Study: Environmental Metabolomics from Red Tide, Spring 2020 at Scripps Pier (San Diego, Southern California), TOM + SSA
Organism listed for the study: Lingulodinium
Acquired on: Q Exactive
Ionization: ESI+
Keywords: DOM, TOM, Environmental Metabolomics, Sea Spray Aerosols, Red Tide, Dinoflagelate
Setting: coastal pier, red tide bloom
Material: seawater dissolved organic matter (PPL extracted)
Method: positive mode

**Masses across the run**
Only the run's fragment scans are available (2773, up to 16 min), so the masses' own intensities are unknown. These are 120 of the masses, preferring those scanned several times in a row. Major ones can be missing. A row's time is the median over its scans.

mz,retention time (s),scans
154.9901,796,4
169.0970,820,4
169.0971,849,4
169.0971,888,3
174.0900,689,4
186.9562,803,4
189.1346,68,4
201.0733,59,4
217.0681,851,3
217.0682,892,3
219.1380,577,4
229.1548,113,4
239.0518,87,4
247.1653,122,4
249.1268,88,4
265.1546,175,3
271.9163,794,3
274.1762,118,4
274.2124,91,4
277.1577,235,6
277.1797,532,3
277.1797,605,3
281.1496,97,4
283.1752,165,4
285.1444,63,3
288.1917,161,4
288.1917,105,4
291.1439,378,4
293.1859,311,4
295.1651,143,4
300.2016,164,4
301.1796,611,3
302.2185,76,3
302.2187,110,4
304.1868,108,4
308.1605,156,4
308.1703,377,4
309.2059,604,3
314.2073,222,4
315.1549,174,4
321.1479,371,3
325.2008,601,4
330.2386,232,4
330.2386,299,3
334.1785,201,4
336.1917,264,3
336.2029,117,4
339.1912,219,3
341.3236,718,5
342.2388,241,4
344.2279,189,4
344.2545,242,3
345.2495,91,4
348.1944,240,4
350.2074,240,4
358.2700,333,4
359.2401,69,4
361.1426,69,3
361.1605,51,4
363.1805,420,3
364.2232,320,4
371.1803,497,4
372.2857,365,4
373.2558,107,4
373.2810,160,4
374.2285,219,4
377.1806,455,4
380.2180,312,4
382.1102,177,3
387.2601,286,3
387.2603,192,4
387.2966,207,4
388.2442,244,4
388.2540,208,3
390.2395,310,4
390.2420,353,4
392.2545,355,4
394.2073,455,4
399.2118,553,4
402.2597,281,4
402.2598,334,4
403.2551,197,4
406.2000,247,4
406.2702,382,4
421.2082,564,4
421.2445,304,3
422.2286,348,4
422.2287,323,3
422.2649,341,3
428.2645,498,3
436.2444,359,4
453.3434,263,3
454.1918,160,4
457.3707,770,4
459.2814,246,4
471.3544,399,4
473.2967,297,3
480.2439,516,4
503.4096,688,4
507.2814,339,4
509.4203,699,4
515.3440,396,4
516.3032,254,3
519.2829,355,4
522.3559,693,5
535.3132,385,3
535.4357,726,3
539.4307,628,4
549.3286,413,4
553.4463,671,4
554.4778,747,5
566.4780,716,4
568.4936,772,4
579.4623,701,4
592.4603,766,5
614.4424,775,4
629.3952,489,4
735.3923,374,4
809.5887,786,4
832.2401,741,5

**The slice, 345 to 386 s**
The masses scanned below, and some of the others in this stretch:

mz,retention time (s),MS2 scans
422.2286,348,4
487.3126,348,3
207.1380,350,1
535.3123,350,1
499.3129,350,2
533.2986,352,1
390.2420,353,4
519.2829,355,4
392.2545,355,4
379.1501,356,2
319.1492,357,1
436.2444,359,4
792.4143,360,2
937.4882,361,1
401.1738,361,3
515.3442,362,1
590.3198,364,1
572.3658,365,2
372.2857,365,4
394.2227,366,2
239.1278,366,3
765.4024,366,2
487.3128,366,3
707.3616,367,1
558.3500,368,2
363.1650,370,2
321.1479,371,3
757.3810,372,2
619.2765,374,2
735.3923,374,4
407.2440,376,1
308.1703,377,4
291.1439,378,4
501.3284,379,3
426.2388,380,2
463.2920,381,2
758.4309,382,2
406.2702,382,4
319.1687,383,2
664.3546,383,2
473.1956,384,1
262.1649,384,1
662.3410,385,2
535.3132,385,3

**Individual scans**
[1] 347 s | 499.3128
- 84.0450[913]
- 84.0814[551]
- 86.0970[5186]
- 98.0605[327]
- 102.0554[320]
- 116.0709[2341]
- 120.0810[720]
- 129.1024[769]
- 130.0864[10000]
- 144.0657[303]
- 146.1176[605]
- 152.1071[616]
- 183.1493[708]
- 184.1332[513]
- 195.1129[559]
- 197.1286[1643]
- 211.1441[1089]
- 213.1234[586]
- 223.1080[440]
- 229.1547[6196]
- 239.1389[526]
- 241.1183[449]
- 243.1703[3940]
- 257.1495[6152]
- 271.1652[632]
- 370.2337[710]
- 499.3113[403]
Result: Best ion formula, uncertain: C24H43N4O7+.
Fragment ions:
- 84.0450 = C4H6NO+
- 84.0814 = C5H10N+
- 86.0970 = C5H12N+
- 116.0709 = C5H10NO2+
- 129.1024 = C6H13N2O+
- 130.0864 = C6H12NO2+
- 146.1176 = C7H16NO2+
- 152.1071 = C9H14NO+
- 183.1493 = C10H19N2O+
- 184.1332 = C10H18NO2+
- 195.1129 = C10H15N2O2+
- 197.1286 = C10H17N2O2+
- 211.1441 = C11H19N2O2+
- 213.1234 = C10H17N2O3+
- 223.1080 = C11H15N2O3+
- 229.1547 = C11H21N2O3+
- 239.1389 = C12H19N2O3+
- 241.1183 = C11H17N2O4+
- 243.1703 = C12H23N2O3+
- 257.1495 = C12H21N2O4+
- 271.1652 = C13H23N2O4+
- 370.2337 = C18H32N3O5+ loss of C6H11NO2
- 499.3113 = precursor

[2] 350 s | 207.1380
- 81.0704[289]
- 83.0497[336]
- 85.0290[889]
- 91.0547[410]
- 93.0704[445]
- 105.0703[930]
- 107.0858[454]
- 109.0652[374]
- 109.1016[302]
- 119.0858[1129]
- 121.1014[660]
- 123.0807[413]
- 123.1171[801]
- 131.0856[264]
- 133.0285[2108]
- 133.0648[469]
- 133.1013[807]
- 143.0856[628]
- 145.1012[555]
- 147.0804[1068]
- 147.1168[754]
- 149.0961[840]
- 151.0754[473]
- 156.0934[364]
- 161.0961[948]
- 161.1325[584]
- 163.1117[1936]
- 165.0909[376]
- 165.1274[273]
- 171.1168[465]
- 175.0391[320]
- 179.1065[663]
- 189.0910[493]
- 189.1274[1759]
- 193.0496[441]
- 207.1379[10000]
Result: Composition C13H19O2+; not identified further.
Fragment ions:
- 81.0704 = C6H9+ loss of C7H10O2
- 83.0497 = C5H7O+ loss of C8H12O
- 85.0290 = C4H5O2+ loss of C9H14
- 91.0547 = C7H7+ loss of C6H12O2
- 93.0704 = C7H9+ loss of C6H10O2
- 105.0703 = C8H9+ loss of C5H10O2
- 107.0858 = C8H11+ loss of C5H8O2
- 109.0652 = C7H9O+ loss of C6H10O
- 109.1016 = C8H13+ loss of C5H6O2
- 119.0858 = C9H11+ loss of C4H8O2
- 121.1014 = C9H13+ loss of C4H6O2
- 123.0807 = C8H11O+ loss of C5H8O
- 123.1171 = C9H15+ loss of C4H4O2
- 131.0856 = C10H11+ loss of C3H8O2
- 133.0648 = C9H9O+ loss of C4H10O
- 133.1013 = C10H13+ loss of C3H6O2
- 143.0856 = C11H11+
- 145.1012 = C11H13+ loss of C2H6O2
- 147.0804 = C10H11O+ loss of C3H8O
- 147.1168 = C11H15+ loss of C2H4O2
- 149.0961 = C10H13O+ loss of C3H6O
- 151.0754 = C9H11O2+ loss of C4H8
- 156.0934 = C12H12+•
- 161.0961 = C11H13O+ loss of C2H6O
- 161.1325 = C12H17+ loss of CH2O2
- 163.1117 = C11H15O+ loss of C2H4O
- 165.0909 = C10H13O2+ loss of C3H6
- 165.1274 = C11H17O+ loss of C2H2O
- 171.1168 = C13H15+ loss of 2 H2O
- 179.1065 = C11H15O2+ loss of C2H4
- 189.1274 = C13H17O+ loss of H2O
- 207.1379 = precursor

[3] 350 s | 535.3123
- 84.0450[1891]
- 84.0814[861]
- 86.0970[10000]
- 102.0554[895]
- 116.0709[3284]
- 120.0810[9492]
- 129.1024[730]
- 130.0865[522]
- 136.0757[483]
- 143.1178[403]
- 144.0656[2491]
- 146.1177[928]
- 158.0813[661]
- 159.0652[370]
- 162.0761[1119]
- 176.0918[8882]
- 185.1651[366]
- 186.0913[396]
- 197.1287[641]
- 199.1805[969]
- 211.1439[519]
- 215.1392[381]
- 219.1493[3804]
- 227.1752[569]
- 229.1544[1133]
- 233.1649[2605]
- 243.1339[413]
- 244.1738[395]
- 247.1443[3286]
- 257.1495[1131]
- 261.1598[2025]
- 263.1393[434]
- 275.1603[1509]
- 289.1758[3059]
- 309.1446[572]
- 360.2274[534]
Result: Small ions: 162.0761 C6H12NO4+, 158.0813 C7H12NO3+, 146.1177 C7H16NO2+, 144.0656 C6H10NO3+, 130.0865 C6H12NO2+, 129.1024 C6H13N2O+, 116.0709 C5H10NO2+, 102.0554 C4H8NO2+, 86.0970 C5H12N+, 84.0814 C5H10N+, 84.0450 C4H6NO+. Commonly read as 86.0970 (leucine or isoleucine immonium), 84.0450 (glutamate or glutamine fragment), though other structures fit. Tentative formulas, best first: C27H43N4O7+, score 0.28. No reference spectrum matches.

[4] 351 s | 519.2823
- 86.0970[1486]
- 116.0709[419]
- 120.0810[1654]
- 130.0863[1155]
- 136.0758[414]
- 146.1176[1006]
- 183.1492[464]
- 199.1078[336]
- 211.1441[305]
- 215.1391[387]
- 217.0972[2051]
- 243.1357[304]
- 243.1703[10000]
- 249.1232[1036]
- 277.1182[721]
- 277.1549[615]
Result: Small ions: 146.1176 C7H16NO2+, 130.0863 C6H12NO2+, 86.0970 C5H12N+. Formula: undetermined. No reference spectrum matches.

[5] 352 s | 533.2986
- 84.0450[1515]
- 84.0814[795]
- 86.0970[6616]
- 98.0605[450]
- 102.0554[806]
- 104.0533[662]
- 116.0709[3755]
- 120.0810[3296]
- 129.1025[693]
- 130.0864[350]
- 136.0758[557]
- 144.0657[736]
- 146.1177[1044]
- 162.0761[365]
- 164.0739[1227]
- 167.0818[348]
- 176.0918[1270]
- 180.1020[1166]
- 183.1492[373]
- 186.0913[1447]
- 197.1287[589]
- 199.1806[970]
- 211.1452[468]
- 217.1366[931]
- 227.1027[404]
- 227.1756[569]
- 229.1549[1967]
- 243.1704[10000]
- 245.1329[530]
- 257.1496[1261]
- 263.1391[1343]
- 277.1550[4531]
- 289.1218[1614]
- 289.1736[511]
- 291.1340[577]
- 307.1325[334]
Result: Small ions: 146.1177 C7H16NO2+, 144.0657 C6H10NO3+, 136.0758 C8H10NO+, 129.1025 C6H13N2O+, 116.0709 C5H10NO2+, 102.0554 C4H8NO2+, 86.0970 C5H12N+, 84.0814 C5H10N+, 84.0450 C4H6NO+. Commonly read as 86.0970 (leucine or isoleucine immonium), 84.0450 (glutamate or glutamine fragment), though other structures fit. Formula: undetermined. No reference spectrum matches.

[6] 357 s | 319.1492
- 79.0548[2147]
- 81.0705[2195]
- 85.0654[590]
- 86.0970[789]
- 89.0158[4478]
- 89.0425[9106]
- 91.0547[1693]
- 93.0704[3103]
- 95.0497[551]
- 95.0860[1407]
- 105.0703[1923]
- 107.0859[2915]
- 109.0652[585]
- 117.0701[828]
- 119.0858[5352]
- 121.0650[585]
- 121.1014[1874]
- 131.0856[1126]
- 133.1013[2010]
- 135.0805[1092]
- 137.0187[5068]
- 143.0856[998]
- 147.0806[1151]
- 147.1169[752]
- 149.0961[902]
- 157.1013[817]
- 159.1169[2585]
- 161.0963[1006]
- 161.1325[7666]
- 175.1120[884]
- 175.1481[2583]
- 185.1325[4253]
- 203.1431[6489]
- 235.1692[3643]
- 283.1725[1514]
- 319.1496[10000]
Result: Mass differences fit HCl to 283.1725. Small ions: 161.1325 C12H17+, 159.1169 C12H15+, 157.1013 C12H13+, 149.0961 C10H13O+, 147.1169 C11H15+, 143.0856 C11H11+, 135.0805 C9H11O+, 133.1013 C10H13+, 131.0856 C10H11+, 121.1014 C9H13+, 121.0650 C8H9O+, 119.0858 C9H11+, 117.0701 C9H9+, 109.0652 C7H9O+, 107.0859 C8H11+, 105.0703 C8H9+, 95.0860 C7H11+, 95.0497 C6H7O+, 93.0704 C7H9+, 91.0547 C7H7+, 86.0970 C5H12N+, 85.0654 C5H9O+, 81.0705 C6H9+, 79.0548 C6H7+. Commonly read as 91.0547 (benzyl or tropylium), though other structures fit. Formula: undetermined. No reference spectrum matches.

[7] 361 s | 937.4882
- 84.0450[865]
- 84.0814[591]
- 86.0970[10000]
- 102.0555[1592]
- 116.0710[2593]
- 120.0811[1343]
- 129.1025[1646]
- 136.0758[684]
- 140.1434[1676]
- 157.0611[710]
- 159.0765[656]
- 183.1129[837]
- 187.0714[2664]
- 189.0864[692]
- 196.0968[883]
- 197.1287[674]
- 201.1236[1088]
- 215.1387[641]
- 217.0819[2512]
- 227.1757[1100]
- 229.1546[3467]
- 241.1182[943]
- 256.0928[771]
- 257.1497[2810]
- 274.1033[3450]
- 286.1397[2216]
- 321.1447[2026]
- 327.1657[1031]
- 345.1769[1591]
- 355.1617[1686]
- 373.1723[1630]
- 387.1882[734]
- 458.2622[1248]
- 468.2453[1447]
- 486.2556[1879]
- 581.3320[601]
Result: Small ions: 159.0765 C6H11N2O3+, 157.0611 C6H9N2O3+, 140.1434 C9H18N+, 136.0758 C8H10NO+, 129.1025 C6H13N2O+, 116.0710 C5H10NO2+, 102.0555 C4H8NO2+, 86.0970 C5H12N+, 84.0450 C4H6NO+. Commonly read as 86.0970 (leucine or isoleucine immonium), though other structures fit. Formula: undetermined. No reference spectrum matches.

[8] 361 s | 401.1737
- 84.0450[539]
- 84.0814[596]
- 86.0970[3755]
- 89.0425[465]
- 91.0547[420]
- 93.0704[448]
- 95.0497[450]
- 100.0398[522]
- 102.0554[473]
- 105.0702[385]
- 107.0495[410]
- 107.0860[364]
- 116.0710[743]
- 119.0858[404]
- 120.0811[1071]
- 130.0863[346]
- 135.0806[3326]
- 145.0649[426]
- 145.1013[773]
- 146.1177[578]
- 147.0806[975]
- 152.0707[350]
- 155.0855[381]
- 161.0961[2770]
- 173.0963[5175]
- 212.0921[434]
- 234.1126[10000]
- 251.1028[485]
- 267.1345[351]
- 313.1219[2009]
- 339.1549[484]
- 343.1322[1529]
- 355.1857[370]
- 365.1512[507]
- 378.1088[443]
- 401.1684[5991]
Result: Tentative formulas, best first: C18H29N2O6S+, score 0.56; C21H26ClN4O2+, score 0.43. Top candidate: [M+H]+ of C18H28N2O6S. If C18H29N2O6S+: assigned product ions: 343.1322 C15H23N2O5S+, 339.1549 C16H23N2O6+, 313.1219 C14H21N2O4S+, 251.1028 C12H15N2O4+, 234.1126 C13H16NO3+, 212.0921 C10H14NO4+, 173.0963 C12H13O+, 161.0961 C11H13O+, 147.0806 C10H11O+, 146.1177 C7H16NO2+, 145.1013 C11H13+, 145.0649 C10H9O+, 135.0806 C9H11O+, 119.0858 C9H11+, 116.0710 C5H10NO2+, 107.0495 C7H7O+, 102.0554 C4H8NO2+, 100.0398 C4H6NO2+, 95.0497 C6H7O+, 93.0704 C7H9+, 91.0547 C7H7+, 89.0425 C4H9S+, 86.0970 C5H12N+, 84.0814 C5H10N+, 84.0450 C4H6NO+. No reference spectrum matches.

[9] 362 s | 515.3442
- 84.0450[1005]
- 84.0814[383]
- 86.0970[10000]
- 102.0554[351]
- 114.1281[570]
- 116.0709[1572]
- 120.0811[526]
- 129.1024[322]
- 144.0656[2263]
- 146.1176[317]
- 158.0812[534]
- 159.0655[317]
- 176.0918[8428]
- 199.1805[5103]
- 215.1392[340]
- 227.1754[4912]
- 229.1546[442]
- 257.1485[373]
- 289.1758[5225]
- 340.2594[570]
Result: Likely formula C25H46N4O7 ([M+H]+, ion C25H47N4O7+).
Fragment ions:
- 84.0450 = C4H6NO+
- 86.0970 = C5H12N+
- 114.1281 = C7H16N+
- 116.0709 = C5H10NO2+
- 144.0656 = C6H10NO3+
- 158.0812 = C7H12NO3+
- 176.0918 = C7H14NO4+
- 199.1805 = C11H23N2O+
- 227.1754 = C12H23N2O2+
- 229.1546 = C11H21N2O3+
- 289.1758 = C13H25N2O5+
- 340.2594 = C18H34N3O3+ loss of C7H13NO4

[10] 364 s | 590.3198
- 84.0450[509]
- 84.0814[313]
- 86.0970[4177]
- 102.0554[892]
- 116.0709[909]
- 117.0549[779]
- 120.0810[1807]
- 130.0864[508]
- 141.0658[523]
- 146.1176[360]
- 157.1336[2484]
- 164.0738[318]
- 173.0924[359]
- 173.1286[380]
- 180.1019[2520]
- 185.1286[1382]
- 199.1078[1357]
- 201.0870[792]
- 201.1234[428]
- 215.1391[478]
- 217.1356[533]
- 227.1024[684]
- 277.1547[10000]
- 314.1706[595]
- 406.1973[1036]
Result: Small ions: 157.1336 C8H17N2O+, 141.0658 C6H9N2O2+, 130.0864 C6H12NO2+, 117.0549 C5H9O3+, 116.0709 C5H10NO2+, 102.0554 C4H8NO2+, 86.0970 C5H12N+, 84.0450 C4H6NO+. Commonly read as 86.0970 (leucine or isoleucine immonium), though other structures fit. Tentative formulas, best first: C32H45N3NaO6+, score 0.12. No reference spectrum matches.

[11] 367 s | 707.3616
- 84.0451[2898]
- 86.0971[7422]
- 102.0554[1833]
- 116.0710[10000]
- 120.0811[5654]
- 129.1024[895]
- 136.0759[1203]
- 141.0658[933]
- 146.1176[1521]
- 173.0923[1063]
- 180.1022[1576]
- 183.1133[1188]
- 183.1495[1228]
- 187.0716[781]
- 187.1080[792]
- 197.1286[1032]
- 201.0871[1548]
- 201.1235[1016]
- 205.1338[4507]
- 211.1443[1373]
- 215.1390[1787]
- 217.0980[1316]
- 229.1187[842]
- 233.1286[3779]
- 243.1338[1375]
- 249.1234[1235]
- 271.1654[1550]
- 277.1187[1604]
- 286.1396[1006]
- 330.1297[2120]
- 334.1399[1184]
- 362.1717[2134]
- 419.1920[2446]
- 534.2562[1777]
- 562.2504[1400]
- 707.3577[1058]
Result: Small ions: 173.0923 C7H13N2O3+, 146.1176 C7H16NO2+, 141.0658 C6H9N2O2+, 136.0759 C8H10NO+, 129.1024 C6H13N2O+, 116.0710 C5H10NO2+, 102.0554 C4H8NO2+, 86.0971 C5H12N+. Commonly read as 86.0971 (leucine or isoleucine immonium), though other structures fit. Formula: undetermined. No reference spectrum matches.

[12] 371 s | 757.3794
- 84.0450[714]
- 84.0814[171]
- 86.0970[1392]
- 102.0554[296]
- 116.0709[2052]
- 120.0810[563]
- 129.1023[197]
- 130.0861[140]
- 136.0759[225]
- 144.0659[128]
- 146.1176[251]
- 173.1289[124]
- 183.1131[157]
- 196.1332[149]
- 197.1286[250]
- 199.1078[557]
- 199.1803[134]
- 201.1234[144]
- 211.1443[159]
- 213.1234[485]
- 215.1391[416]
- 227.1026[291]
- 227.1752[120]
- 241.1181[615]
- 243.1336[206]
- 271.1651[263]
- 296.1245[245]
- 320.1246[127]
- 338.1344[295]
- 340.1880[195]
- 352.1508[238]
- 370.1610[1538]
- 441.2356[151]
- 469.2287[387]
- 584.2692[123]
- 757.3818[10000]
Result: Small ions: 173.1289 C8H17N2O2+, 146.1176 C7H16NO2+, 144.0659 C6H10NO3+, 136.0759 C8H10NO+, 130.0861 C6H12NO2+, 129.1023 C6H13N2O+, 116.0709 C5H10NO2+, 102.0554 C4H8NO2+, 86.0970 C5H12N+, 84.0814 C5H10N+, 84.0450 C4H6NO+. Commonly read as 86.0970 (leucine or isoleucine immonium), 84.0450 (glutamate or glutamine fragment), though other structures fit. Formula: undetermined. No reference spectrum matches.

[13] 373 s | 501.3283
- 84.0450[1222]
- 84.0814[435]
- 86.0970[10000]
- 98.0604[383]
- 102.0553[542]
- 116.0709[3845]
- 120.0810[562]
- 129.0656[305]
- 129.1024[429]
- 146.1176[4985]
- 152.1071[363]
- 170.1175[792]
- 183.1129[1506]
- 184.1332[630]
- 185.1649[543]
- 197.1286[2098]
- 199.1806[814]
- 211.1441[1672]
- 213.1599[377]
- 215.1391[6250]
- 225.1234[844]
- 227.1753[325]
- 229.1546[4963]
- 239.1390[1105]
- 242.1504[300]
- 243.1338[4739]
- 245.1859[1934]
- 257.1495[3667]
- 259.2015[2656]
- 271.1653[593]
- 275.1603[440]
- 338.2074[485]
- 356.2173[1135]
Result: Likely formula C24H44N4O7 ([M+H]+, ion C24H45N4O7+).
Fragment ions:
- 84.0450 = C4H6NO+
- 84.0814 = C5H10N+
- 86.0970 = C5H12N+
- 102.0553 = C4H8NO2+
- 116.0709 = C5H10NO2+
- 129.1024 = C6H13N2O+
- 146.1176 = C7H16NO2+
- 170.1175 = C9H16NO2+
- 183.1129 = C9H15N2O2+
- 184.1332 = C10H18NO2+
- 185.1649 = C10H21N2O+
- 197.1286 = C10H17N2O2+
- 199.1806 = C11H23N2O+
- 211.1441 = C11H19N2O2+
- 215.1391 = C10H19N2O3+
- 225.1234 = C11H17N2O3+
- 229.1546 = C11H21N2O3+
- 239.1390 = C12H19N2O3+
- 243.1338 = C11H19N2O4+
- 245.1859 = C12H25N2O3+
- 257.1495 = C12H21N2O4+
- 259.2015 = C13H27N2O3+
- 271.1653 = C13H23N2O4+
- 275.1603 = C12H23N2O5+
- 338.2074 = C17H28N3O4+ loss of C7H17NO3

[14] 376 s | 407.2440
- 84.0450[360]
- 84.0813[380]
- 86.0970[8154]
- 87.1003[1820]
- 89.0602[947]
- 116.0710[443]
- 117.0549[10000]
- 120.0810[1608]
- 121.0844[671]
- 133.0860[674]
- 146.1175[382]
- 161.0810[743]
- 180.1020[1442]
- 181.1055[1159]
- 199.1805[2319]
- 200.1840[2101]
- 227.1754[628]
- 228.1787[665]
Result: Small ions: 161.0810 C7H13O4+, 133.0860 C6H13O3+, 117.0549 C5H9O3+, 89.0602 C4H9O2+, 86.0970 C5H12N+. Commonly read as 86.0970 (leucine or isoleucine immonium), though other structures fit. Formula: undetermined. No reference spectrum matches.

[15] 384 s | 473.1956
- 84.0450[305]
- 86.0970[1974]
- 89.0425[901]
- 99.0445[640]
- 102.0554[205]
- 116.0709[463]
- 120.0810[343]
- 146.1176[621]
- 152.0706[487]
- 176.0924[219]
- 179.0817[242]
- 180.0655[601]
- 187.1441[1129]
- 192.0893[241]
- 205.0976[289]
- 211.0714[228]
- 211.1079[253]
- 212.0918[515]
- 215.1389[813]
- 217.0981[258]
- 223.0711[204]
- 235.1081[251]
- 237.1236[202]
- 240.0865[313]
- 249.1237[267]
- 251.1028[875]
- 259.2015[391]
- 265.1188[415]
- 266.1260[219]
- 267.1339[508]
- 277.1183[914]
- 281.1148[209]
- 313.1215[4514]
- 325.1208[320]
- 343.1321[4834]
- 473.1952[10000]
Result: Small ions: 152.0706 C8H10NO2+, 146.1176 C7H16NO2+, 116.0709 C5H10NO2+, 99.0445 C5H7O2+, 86.0970 C5H12N+, 84.0450 C4H6NO+. Commonly read as 86.0970 (leucine or isoleucine immonium), though other structures fit. Tentative formulas, best first: C21H33N2O8S+, score 0.17. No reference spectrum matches.

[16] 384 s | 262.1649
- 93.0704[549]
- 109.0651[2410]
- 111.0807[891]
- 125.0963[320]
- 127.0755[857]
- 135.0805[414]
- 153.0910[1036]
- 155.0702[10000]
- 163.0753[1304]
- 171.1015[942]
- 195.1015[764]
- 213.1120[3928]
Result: Likely formula C12H20O5 ([M+NH4]+, ion C12H24NO5+). Much of the strong signal is not assigned to this ion.

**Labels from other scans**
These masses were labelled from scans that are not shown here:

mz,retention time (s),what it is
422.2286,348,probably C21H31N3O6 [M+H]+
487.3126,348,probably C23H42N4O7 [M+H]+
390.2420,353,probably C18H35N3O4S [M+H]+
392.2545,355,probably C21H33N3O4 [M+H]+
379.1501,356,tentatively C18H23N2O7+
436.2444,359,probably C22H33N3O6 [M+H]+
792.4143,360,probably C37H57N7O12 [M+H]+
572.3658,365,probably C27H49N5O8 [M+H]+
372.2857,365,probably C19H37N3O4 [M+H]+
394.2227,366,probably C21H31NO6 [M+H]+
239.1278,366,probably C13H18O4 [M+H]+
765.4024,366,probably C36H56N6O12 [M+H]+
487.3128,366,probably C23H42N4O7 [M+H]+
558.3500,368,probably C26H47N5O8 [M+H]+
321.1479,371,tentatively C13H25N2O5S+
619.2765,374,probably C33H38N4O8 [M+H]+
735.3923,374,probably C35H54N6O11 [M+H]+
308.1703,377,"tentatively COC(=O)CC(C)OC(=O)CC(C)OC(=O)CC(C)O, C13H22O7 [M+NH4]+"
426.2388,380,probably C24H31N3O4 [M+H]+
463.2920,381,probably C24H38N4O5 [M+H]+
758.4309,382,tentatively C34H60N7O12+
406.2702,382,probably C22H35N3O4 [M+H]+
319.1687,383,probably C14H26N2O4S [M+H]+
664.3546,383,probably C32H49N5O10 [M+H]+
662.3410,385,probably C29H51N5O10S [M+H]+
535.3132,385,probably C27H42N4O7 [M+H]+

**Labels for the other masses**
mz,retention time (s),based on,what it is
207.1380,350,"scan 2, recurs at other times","C13H19O2+ (perhaps background, or a peak's tail)"
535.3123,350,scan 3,no label
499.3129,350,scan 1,tentatively C24H43N4O7+
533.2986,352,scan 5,no label
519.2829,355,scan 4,no label
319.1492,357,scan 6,no label
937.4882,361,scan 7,no label
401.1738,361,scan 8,no label
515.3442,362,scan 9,probably C25H46N4O7 [M+H]+
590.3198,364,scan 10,no label
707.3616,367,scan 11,no label
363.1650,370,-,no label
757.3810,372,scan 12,no label
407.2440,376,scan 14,no label
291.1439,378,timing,probably [M+H]+ of the molecule that gives 308.1703 (tentatively COC(=O)CC(C)OC(=O)CC(C)OC(=O)CC(C)O)
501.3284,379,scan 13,probably C24H44N4O7 [M+H]+
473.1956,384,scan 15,no label
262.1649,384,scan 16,probably C12H20O5 [M+NH4]+ (the spectrum may be mixed)

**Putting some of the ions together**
- At 377 s, 2 masses probably come from one molecule, tentatively COC(=O)CC(C)OC(=O)CC(C)OC(=O)CC(C)O (C13H22O7): 308.1703 [M+NH4]+ and 291.1439 [M+H]+.